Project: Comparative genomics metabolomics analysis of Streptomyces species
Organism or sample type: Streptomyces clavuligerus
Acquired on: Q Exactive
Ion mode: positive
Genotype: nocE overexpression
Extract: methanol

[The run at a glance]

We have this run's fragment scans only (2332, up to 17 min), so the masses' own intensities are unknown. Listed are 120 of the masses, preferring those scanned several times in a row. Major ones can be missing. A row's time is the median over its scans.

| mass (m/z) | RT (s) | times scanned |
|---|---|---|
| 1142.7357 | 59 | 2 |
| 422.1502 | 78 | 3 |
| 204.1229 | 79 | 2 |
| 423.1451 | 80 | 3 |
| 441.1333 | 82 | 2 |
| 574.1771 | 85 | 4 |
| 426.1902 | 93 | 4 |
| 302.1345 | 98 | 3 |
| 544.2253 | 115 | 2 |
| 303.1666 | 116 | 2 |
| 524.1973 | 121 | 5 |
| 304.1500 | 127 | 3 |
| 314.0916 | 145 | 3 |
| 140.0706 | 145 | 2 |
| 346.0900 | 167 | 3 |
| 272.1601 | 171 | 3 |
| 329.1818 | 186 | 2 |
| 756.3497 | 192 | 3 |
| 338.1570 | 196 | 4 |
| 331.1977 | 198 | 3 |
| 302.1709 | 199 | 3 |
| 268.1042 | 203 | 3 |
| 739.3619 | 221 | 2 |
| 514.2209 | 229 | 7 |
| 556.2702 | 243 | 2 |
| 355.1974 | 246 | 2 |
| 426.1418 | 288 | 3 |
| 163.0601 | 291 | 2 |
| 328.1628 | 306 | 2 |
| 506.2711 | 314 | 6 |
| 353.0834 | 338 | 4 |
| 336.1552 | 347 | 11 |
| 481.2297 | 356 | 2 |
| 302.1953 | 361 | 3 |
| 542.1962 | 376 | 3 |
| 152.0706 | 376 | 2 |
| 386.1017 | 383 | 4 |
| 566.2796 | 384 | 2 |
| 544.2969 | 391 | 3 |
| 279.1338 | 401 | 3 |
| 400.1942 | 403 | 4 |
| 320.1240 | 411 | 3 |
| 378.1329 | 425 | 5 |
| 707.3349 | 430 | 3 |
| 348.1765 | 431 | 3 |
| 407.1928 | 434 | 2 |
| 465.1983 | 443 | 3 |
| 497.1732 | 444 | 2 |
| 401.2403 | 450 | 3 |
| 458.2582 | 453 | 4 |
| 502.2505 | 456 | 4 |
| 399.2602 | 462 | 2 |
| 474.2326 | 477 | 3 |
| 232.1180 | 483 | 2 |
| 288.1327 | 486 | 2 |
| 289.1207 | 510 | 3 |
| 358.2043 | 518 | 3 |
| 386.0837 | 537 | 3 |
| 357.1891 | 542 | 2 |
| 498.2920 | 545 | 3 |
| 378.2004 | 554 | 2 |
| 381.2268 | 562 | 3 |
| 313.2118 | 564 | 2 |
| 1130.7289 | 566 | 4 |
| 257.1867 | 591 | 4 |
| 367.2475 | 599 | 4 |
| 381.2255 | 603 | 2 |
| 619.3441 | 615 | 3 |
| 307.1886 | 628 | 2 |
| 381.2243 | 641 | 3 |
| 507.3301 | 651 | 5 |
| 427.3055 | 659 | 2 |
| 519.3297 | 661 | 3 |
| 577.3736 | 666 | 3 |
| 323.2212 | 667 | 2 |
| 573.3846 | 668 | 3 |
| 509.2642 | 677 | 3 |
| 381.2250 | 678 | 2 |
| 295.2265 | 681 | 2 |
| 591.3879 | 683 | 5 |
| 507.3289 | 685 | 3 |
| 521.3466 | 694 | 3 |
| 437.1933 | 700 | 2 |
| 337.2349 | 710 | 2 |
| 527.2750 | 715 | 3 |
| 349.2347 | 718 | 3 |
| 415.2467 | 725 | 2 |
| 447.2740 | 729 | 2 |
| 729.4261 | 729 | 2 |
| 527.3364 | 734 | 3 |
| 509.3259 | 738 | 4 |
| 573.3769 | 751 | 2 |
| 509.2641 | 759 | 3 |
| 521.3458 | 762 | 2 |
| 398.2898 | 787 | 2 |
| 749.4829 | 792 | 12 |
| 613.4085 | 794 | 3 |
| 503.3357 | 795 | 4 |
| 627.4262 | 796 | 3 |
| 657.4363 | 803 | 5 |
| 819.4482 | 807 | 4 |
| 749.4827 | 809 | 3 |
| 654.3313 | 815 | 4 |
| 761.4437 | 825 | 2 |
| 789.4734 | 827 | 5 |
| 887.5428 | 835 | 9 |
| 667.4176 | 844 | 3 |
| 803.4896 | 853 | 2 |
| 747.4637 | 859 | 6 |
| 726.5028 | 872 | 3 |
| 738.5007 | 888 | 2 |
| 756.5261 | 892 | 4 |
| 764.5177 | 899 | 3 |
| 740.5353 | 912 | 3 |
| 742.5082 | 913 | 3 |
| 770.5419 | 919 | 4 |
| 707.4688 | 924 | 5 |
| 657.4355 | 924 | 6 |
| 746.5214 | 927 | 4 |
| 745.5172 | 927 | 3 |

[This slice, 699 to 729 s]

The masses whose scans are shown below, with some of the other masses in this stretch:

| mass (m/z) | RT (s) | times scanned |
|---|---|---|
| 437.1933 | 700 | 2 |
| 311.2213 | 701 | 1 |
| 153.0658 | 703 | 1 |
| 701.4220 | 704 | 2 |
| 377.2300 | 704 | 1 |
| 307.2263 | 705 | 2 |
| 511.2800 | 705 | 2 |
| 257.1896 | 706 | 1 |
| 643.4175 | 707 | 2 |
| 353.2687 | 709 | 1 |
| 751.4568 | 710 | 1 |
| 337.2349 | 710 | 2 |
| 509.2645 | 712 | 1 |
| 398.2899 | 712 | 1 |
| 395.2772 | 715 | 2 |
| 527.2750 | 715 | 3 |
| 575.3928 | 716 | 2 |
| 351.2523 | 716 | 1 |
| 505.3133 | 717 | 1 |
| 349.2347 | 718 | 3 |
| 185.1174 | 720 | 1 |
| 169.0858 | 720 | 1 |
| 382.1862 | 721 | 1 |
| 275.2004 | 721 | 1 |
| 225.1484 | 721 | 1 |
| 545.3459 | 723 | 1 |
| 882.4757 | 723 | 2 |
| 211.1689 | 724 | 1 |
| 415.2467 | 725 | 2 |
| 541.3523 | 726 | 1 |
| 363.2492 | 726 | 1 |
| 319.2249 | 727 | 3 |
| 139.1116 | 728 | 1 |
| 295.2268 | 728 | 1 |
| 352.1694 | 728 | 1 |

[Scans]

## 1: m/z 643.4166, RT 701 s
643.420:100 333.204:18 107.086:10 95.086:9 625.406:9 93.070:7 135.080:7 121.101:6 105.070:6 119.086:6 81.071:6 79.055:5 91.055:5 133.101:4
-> Precursor loses H2O to 625.406. By mass alone: 135.080 C9H11O+, 133.101 C10H13+, 121.101 C9H13+, 119.086 C9H11+, 107.086 C8H11+, 105.070 C8H9+, 95.086 C7H11+, 93.070 C7H9+, 91.055 C7H7+, 79.055 C6H7+. Often a marker: 91.055 (benzyl or tropylium); isomers are possible.

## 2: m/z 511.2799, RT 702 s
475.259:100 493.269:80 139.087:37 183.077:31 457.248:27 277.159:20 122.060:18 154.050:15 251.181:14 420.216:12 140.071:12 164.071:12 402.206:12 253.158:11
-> Ion formula C29H39N2O6+; adduct and structure open. Confidence 1.00.
Fragment ions: 122.060 C7H8NO+; 139.087 C7H11N2O+; 140.071 C7H10NO2+; 154.050 C7H8NO3+; 164.071 C9H10NO2+; 183.077 C8H11N2O3+; 253.158 C18H21O+; 277.159 C20H21O+; 402.206 C26H28NO3+; 420.216 C26H30NO4+ (loss of C3H9NO2); 457.248 C29H33N2O3+ (loss of 3 H2O); 475.259 C29H35N2O4+ (loss of 2 H2O); 493.269 C29H37N2O5+ (loss of H2O)

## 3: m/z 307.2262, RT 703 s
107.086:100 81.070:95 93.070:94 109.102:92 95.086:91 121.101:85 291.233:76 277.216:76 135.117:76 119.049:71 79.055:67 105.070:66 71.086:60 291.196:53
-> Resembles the [M+H]+ spectrum of FA 18:4 (m/z 277.2162); the precursor differs by +CH2O. Ion C19H31O3+, neutral C19H30O3. The formula is firmer than the structure.
Fragment ions: 71.086 C5H11+; 79.055 C6H7+; 81.070 C6H9+; 93.070 C7H9+; 95.086 C7H11+; 105.070 C8H9+; 107.086 C8H11+; 109.102 C8H13+ (loss of C11H18O3); 121.101 C9H13+ (loss of C10H18O3); 135.117 C10H15+ (loss of C9H16O3); 277.216 C18H29O2+ (loss of CH2O)

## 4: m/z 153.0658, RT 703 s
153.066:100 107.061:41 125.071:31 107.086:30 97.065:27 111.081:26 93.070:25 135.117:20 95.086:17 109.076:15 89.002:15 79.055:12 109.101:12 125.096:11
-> C7H9N2O2+; most likely C7H8N2O2 as [M+H]+. No structure assigned.

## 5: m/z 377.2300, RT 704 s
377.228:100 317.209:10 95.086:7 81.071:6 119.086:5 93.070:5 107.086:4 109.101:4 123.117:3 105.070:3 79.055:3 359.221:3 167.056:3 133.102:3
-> Precursor loses H2O to 359.221, C2H4O2 to 317.209. By mass alone: 167.056 C6H7N4O2+, 133.102 C10H13+, 123.117 C9H15+, 119.086 C9H11+, 109.101 C8H13+, 107.086 C8H11+, 105.070 C8H9+, 95.086 C7H11+, 93.070 C7H9+.

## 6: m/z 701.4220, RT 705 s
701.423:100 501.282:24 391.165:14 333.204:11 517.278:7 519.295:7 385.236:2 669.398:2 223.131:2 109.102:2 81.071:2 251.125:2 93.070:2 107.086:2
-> By mass alone: 109.102 C8H13+, 93.070 C7H9+.

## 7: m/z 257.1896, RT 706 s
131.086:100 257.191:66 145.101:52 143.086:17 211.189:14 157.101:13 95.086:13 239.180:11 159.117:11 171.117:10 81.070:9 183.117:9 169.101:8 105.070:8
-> Ion formula C18H25O+; adduct and structure open. Confidence 1.00.
Fragment ions: 81.070 C6H9+ (loss of C12H16O); 95.086 C7H11+ (loss of C11H14O); 105.070 C8H9+ (loss of C10H16O); 131.086 C10H11+ (loss of C8H14O); 143.086 C11H11+ (loss of C7H14O); 145.101 C11H13+ (loss of C7H12O); 157.101 C12H13+ (loss of C6H12O); 159.117 C12H15+ (loss of C6H10O); 169.101 C13H13+ (loss of C5H12O); 171.117 C13H15+ (loss of C5H10O); 183.117 C14H15+ (loss of C4H10O); 239.180 C18H23+ (loss of H2O); 257.191 C18H25O+ precursor

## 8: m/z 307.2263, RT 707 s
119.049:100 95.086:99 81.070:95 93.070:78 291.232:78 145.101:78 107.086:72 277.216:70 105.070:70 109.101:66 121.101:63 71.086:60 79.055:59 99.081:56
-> Tentatively the lipid MG 16:3 (C19H32O4, [M+H-H2O]+). Confidence 0.55.
Fragment ions: 71.086 C5H11+; 79.055 C6H7+; 81.070 C6H9+; 93.070 C7H9+; 95.086 C7H11+; 99.081 C6H11O+; 105.070 C8H9+; 107.086 C8H11+; 109.101 C8H13+ (loss of C11H18O3); 119.049 C8H7O+ (loss of C11H24O2); 121.101 C9H13+ (loss of C10H18O3); 145.101 C11H13+ (loss of C8H18O3); 277.216 C18H29O2+ (loss of CH2O)

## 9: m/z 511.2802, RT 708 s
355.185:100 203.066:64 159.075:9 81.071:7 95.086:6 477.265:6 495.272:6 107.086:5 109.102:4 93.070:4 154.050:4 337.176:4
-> C29H39N2O6+; most likely C29H38N2O6 as [M+H]+. No structure assigned.

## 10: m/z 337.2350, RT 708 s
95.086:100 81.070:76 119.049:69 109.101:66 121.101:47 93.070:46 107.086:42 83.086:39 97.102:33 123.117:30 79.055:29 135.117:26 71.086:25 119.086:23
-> Best ion formula, uncertain: C18H34NaO4+. This spectrum alone may not be enough to confirm it. Confidence 0.61.
Fragment ions: 71.086 C5H11+; 79.055 C6H7+; 81.070 C6H9+; 83.086 C6H11+; 93.070 C7H9+; 95.086 C7H11+; 97.102 C7H13+; 107.086 C8H11+; 109.101 C8H13+; 119.049 C8H7O+; 119.086 C9H11+; 121.101 C9H13+; 123.117 C9H15+; 135.117 C10H15+

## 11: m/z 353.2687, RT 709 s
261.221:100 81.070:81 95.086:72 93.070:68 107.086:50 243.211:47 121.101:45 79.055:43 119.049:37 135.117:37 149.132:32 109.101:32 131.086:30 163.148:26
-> [M+H]+ of MG 18:3, C21H36O4. Confidence 0.92.
Fragment ions: 79.055 C6H7+; 81.070 C6H9+; 93.070 C7H9+; 95.086 C7H11+; 107.086 C8H11+; 109.101 C8H13+; 119.049 C8H7O+; 121.101 C9H13+; 131.086 C10H11+; 135.117 C10H15+; 149.132 C11H17+; 163.148 C12H19+ (loss of C9H18O4); 243.211 C18H27+; 261.221 C18H29O+ (loss of C3H8O3)

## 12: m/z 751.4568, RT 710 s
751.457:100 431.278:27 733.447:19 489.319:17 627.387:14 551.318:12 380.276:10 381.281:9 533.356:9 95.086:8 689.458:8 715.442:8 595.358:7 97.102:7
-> Precursor loses H2O to 733.447. By mass alone: 97.102 C7H13+, 95.086 C7H11+.

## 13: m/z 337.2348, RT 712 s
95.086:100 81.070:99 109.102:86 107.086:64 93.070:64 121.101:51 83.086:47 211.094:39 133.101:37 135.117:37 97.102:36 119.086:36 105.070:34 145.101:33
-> Best ion formula, uncertain: C18H34NaO4+. This spectrum alone may not be enough to confirm it. Confidence 0.65.
Fragment ions: 81.070 C6H9+; 83.086 C6H11+; 93.070 C7H9+; 95.086 C7H11+; 97.102 C7H13+; 105.070 C8H9+; 107.086 C8H11+; 109.102 C8H13+; 119.086 C9H11+; 121.101 C9H13+; 133.101 C10H13+; 135.117 C10H15+; 145.101 C11H13+; 211.094 C9H16NaO4+ (loss of C9H18)

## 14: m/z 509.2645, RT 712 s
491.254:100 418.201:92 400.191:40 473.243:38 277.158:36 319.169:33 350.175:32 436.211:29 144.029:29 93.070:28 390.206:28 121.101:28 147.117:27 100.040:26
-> Ion formula C29H37N2O6+; adduct and structure open. Confidence 0.94.
Fragment ions: 93.070 C7H9+; 100.040 C4H6NO2+; 121.101 C9H13+; 144.029 C5H6NO4+; 147.117 C11H15+; 277.158 C20H21O+; 319.169 C22H23O2+ (loss of C7H14N2O4); 350.175 C22H24NO3+ (loss of C7H13NO3); 390.206 C25H28NO3+ (loss of C4H9NO3); 400.191 C26H26NO3+; 418.201 C26H28NO4+ (loss of C3H9NO2); 473.243 C29H33N2O4+ (loss of 2 H2O); 491.254 C29H35N2O5+ (loss of H2O)

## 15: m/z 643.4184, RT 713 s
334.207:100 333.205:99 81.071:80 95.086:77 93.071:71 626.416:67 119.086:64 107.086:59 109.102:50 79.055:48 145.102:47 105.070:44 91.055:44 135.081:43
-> By mass alone: 145.102 C11H13+, 109.102 C8H13+, 105.070 C8H9+.

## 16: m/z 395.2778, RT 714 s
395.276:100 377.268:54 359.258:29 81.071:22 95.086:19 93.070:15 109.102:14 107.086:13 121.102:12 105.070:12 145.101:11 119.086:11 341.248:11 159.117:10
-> Precursor loses H2O to 377.268, 2 H2O to 359.258, 3 H2O to 341.248. By mass alone: 159.117 C12H15+, 145.101 C11H13+, 121.102 C9H13+, 119.086 C9H11+, 109.102 C8H13+, 107.086 C8H11+, 105.070 C8H9+, 95.086 C7H11+, 93.070 C7H9+.

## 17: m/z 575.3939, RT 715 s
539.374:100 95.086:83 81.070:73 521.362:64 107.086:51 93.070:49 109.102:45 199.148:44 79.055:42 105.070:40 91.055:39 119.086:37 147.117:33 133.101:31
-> Precursor loses 2 H2O to 539.374, 3 H2O to 521.362. By mass alone: 147.117 C11H15+, 133.101 C10H13+, 119.086 C9H11+, 109.102 C8H13+, 107.086 C8H11+, 105.070 C8H9+, 95.086 C7H11+, 93.070 C7H9+, 91.055 C7H7+. Often a marker: 91.055 (benzyl or tropylium); isomers are possible.

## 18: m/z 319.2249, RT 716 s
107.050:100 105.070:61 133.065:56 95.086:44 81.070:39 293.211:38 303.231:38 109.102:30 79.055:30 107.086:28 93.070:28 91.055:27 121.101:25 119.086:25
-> Best ion formula, uncertain: C20H31O3+. Confidence 0.80.
Fragment ions: 79.055 C6H7+; 81.070 C6H9+; 91.055 C7H7+; 93.070 C7H9+; 95.086 C7H11+; 105.070 C8H9+; 107.050 C7H7O+; 107.086 C8H11+; 109.102 C8H13+; 119.086 C9H11+; 121.101 C9H13+ (loss of C11H18O3); 133.065 C9H9O+ (loss of C11H22O2); 293.211 C18H29O3+ (loss of C2H2)

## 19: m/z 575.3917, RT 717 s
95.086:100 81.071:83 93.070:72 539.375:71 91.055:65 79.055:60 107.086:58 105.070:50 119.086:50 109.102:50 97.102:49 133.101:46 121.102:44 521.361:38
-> Precursor loses 3 H2O to 521.361. By mass alone: 133.101 C10H13+, 121.102 C9H13+, 119.086 C9H11+, 109.102 C8H13+, 107.086 C8H11+, 105.070 C8H9+, 97.102 C7H13+, 95.086 C7H11+, 93.070 C7H9+, 91.055 C7H7+, 79.055 C6H7+. Often a marker: 91.055 (benzyl or tropylium); isomers are possible.

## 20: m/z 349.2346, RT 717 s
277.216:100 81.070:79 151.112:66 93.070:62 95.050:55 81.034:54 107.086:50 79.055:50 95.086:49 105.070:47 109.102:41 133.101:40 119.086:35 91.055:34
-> Best ion formula, uncertain: C19H34NaO4+. This ion alone may not settle the call. Confidence 0.88.
Fragment ions: 79.055 C6H7+; 81.034 C5H5O+; 81.070 C6H9+; 91.055 C7H7+; 93.070 C7H9+; 95.050 C6H7O+; 95.086 C7H11+; 105.070 C8H9+; 107.086 C8H11+; 109.102 C8H13+; 119.086 C9H11+; 133.101 C10H13+; 151.112 C10H15O+ (loss of C9H19NaO3); 277.216 C18H29O2+

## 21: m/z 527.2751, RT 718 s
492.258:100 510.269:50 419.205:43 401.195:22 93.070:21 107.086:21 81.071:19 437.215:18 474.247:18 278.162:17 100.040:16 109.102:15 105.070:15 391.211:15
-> Best ion formula, uncertain: C29H39N2O7+.

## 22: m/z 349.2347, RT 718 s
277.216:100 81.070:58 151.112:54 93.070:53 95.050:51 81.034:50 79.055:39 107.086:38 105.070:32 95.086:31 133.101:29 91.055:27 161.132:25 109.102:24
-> C19H34NaO4+; most likely C19H34O4 as [M+Na]+. No structure assigned. This ion alone may not settle the call. Confidence 0.73.
Fragment ions: 79.055 C6H7+; 81.034 C5H5O+; 81.070 C6H9+; 91.055 C7H7+; 93.070 C7H9+; 95.050 C6H7O+; 95.086 C7H11+; 105.070 C8H9+; 107.086 C8H11+; 109.102 C8H13+; 133.101 C10H13+; 151.112 C10H15O+ (loss of C9H19NaO3); 161.132 C12H17+; 277.216 C18H29O2+

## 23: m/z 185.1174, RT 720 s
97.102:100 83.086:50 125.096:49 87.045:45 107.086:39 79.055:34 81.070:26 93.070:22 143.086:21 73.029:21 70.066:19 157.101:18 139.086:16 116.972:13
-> Precursor loses C2H4O2 to 125.096. By mass alone: 139.086 C7H11N2O+, 125.096 C8H13O+, 107.086 C8H11+, 97.102 C7H13+, 93.070 C7H9+, 87.045 C4H7O2+, 83.086 C6H11+, 81.070 C6H9+.

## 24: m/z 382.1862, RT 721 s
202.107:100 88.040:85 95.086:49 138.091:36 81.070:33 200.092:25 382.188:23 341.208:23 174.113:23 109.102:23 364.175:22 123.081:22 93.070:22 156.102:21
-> C19H28NO7+; most likely C19H27NO7 as [M+H]+. No structure assigned. Confidence 0.74.
Fragment ions: 81.070 C6H9+; 88.040 C3H6NO2+; 93.070 C7H9+; 95.086 C7H11+; 109.102 C8H13+; 123.081 C8H11O+; 138.091 C8H12NO+; 156.102 C8H14NO2+; 174.113 C8H16NO3+; 200.092 C9H14NO4+ (loss of C10H14O3); 202.107 C9H16NO4+ (loss of C10H12O3); 364.175 C19H26NO6+ (loss of H2O); 382.188 C19H28NO7+ precursor

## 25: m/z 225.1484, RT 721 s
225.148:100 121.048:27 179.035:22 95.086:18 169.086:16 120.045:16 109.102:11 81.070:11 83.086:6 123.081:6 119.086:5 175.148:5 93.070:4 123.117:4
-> C13H21O3+; most likely C13H20O3 as [M+H]+. No structure assigned. Confidence 0.91.
Fragment ions: 81.070 C6H9+ (loss of C7H12O3); 83.086 C6H11+ (loss of C7H10O3); 93.070 C7H9+ (loss of C6H12O3); 95.086 C7H11+ (loss of C6H10O3); 109.102 C8H13+ (loss of C5H8O3); 119.086 C9H11+ (loss of C4H10O3); 123.081 C8H11O+ (loss of C5H10O2); 123.117 C9H15+ (loss of C4H6O3); 169.086 C9H13O3+ (loss of C4H8); 225.148 C13H21O3+ precursor

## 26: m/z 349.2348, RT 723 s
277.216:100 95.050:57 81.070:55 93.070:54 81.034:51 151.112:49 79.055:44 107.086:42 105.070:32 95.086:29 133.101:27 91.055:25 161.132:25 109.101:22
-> C19H34NaO4+; most likely C19H34O4 as [M+Na]+. No structure assigned. This ion alone may not settle the call. Confidence 0.74.
Fragment ions: 79.055 C6H7+; 81.034 C5H5O+; 81.070 C6H9+; 91.055 C7H7+; 93.070 C7H9+; 95.050 C6H7O+; 95.086 C7H11+; 105.070 C8H9+; 107.086 C8H11+; 109.101 C8H13+; 133.101 C10H13+; 151.112 C10H15O+ (loss of C9H19NaO3); 161.132 C12H17+; 277.216 C18H29O2+

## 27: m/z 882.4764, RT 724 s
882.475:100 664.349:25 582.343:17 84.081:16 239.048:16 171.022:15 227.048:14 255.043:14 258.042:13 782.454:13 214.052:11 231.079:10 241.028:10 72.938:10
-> By mass alone: 84.081 C5H10N+. Often a marker: 84.081 (lysine or pipecolate immonium); isomers are possible.

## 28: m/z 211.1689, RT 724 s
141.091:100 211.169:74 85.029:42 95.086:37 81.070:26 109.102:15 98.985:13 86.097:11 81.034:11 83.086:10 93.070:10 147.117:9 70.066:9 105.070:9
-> The ion is best explained as C13H23O2+.
Fragment ions: 81.034 C5H5O+ (loss of C8H18O); 81.070 C6H9+ (loss of C7H14O2); 83.086 C6H11+ (loss of C7H12O2); 85.029 C4H5O2+ (loss of C9H18); 93.070 C7H9+ (loss of C6H14O2); 95.086 C7H11+ (loss of C6H12O2); 105.070 C8H9+; 109.102 C8H13+ (loss of C5H10O2); 141.091 C8H13O2+ (loss of C5H10); 147.117 C11H15+; 211.169 C13H23O2+ precursor

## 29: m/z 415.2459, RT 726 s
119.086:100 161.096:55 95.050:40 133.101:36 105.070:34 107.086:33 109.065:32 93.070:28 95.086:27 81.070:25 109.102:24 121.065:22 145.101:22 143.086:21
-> Ion formula C25H35O5+; adduct and structure open. Confidence 0.98.
Fragment ions: 81.070 C6H9+; 93.070 C7H9+; 95.050 C6H7O+; 95.086 C7H11+; 105.070 C8H9+; 107.086 C8H11+; 109.065 C7H9O+; 109.102 C8H13+; 119.086 C9H11+; 121.065 C8H9O+; 133.101 C10H13+; 143.086 C11H11+; 145.101 C11H13+; 161.096 C11H13O+

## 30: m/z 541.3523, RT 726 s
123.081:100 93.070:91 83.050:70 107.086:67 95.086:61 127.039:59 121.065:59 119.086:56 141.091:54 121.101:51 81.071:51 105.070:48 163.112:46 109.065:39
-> C33H49O6+; most likely C33H48O6 as [M+H]+. No structure assigned. Confidence 0.74.
Ranked candidates for C33H48O6 [M+H]+: 19% Leptomycin, CCC(C=CC1OC(=O)C=CC1C)=CC(C)CC=CC(C)=CC(C)C(=O)C(C)C(O)C(C)CC(C)=CC(=O)O; 81% none of these
Fragment ions: 81.071 C6H9+; 83.050 C5H7O+; 93.070 C7H9+; 95.086 C7H11+; 105.070 C8H9+; 107.086 C8H11+; 109.065 C7H9O+; 119.086 C9H11+; 121.065 C8H9O+; 121.101 C9H13+; 123.081 C8H11O+; 127.039 C6H7O3+; 141.091 C8H13O2+; 163.112 C11H15O+

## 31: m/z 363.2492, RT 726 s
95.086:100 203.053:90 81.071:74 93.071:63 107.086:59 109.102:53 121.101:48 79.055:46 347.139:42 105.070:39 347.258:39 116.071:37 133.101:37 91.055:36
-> By mass alone: 133.101 C10H13+, 121.101 C9H13+, 116.071 C5H10NO2+, 109.102 C8H13+, 107.086 C8H11+, 105.070 C8H9+, 95.086 C7H11+, 91.055 C7H7+, 79.055 C6H7+. Often a marker: 91.055 (benzyl or tropylium); isomers are possible.

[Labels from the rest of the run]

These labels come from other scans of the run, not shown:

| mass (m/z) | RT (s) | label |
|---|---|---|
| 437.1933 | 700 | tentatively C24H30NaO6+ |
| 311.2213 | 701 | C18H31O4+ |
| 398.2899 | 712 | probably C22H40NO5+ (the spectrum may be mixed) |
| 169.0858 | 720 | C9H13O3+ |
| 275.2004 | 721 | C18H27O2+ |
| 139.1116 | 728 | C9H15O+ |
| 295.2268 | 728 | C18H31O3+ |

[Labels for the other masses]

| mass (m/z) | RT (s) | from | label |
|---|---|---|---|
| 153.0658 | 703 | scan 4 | probably C7H8N2O2 [M+H]+ |
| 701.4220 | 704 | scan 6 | unknown |
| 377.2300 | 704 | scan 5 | unknown |
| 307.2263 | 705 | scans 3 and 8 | tentatively MG 16:3, C19H32O4 [M+H-H2O]+ |
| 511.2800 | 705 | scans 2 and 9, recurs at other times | probably C29H38N2O6 [M+H]+ (perhaps background, or a peak's tail) |
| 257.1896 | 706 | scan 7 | C18H25O+ |
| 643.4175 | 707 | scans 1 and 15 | unknown |
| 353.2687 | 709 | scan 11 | MG 18:3, C21H36O4 [M+H]+ |
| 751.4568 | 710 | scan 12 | unknown |
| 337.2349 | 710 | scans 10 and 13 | tentatively C18H34NaO4+ |
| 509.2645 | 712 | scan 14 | C29H37N2O6+ |
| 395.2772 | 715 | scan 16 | unknown |
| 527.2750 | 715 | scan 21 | tentatively C29H39N2O7+ |
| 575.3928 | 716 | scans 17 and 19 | unknown |
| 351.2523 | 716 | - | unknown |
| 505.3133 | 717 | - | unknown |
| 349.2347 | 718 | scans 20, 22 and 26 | probably C19H34O4 [M+Na]+ |
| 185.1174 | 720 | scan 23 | unknown |
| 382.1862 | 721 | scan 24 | probably C19H27NO7 [M+H]+ |
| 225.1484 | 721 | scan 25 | probably C13H20O3 [M+H]+ |
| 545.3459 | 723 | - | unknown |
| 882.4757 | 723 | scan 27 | unknown |
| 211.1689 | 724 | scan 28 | C13H23O2+ |
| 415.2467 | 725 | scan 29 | C25H35O5+ |
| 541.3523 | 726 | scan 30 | probably C33H48O6 [M+H]+ |
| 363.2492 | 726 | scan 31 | unknown |
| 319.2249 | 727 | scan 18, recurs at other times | tentatively C20H31O3+ (perhaps background, or a peak's tail) |
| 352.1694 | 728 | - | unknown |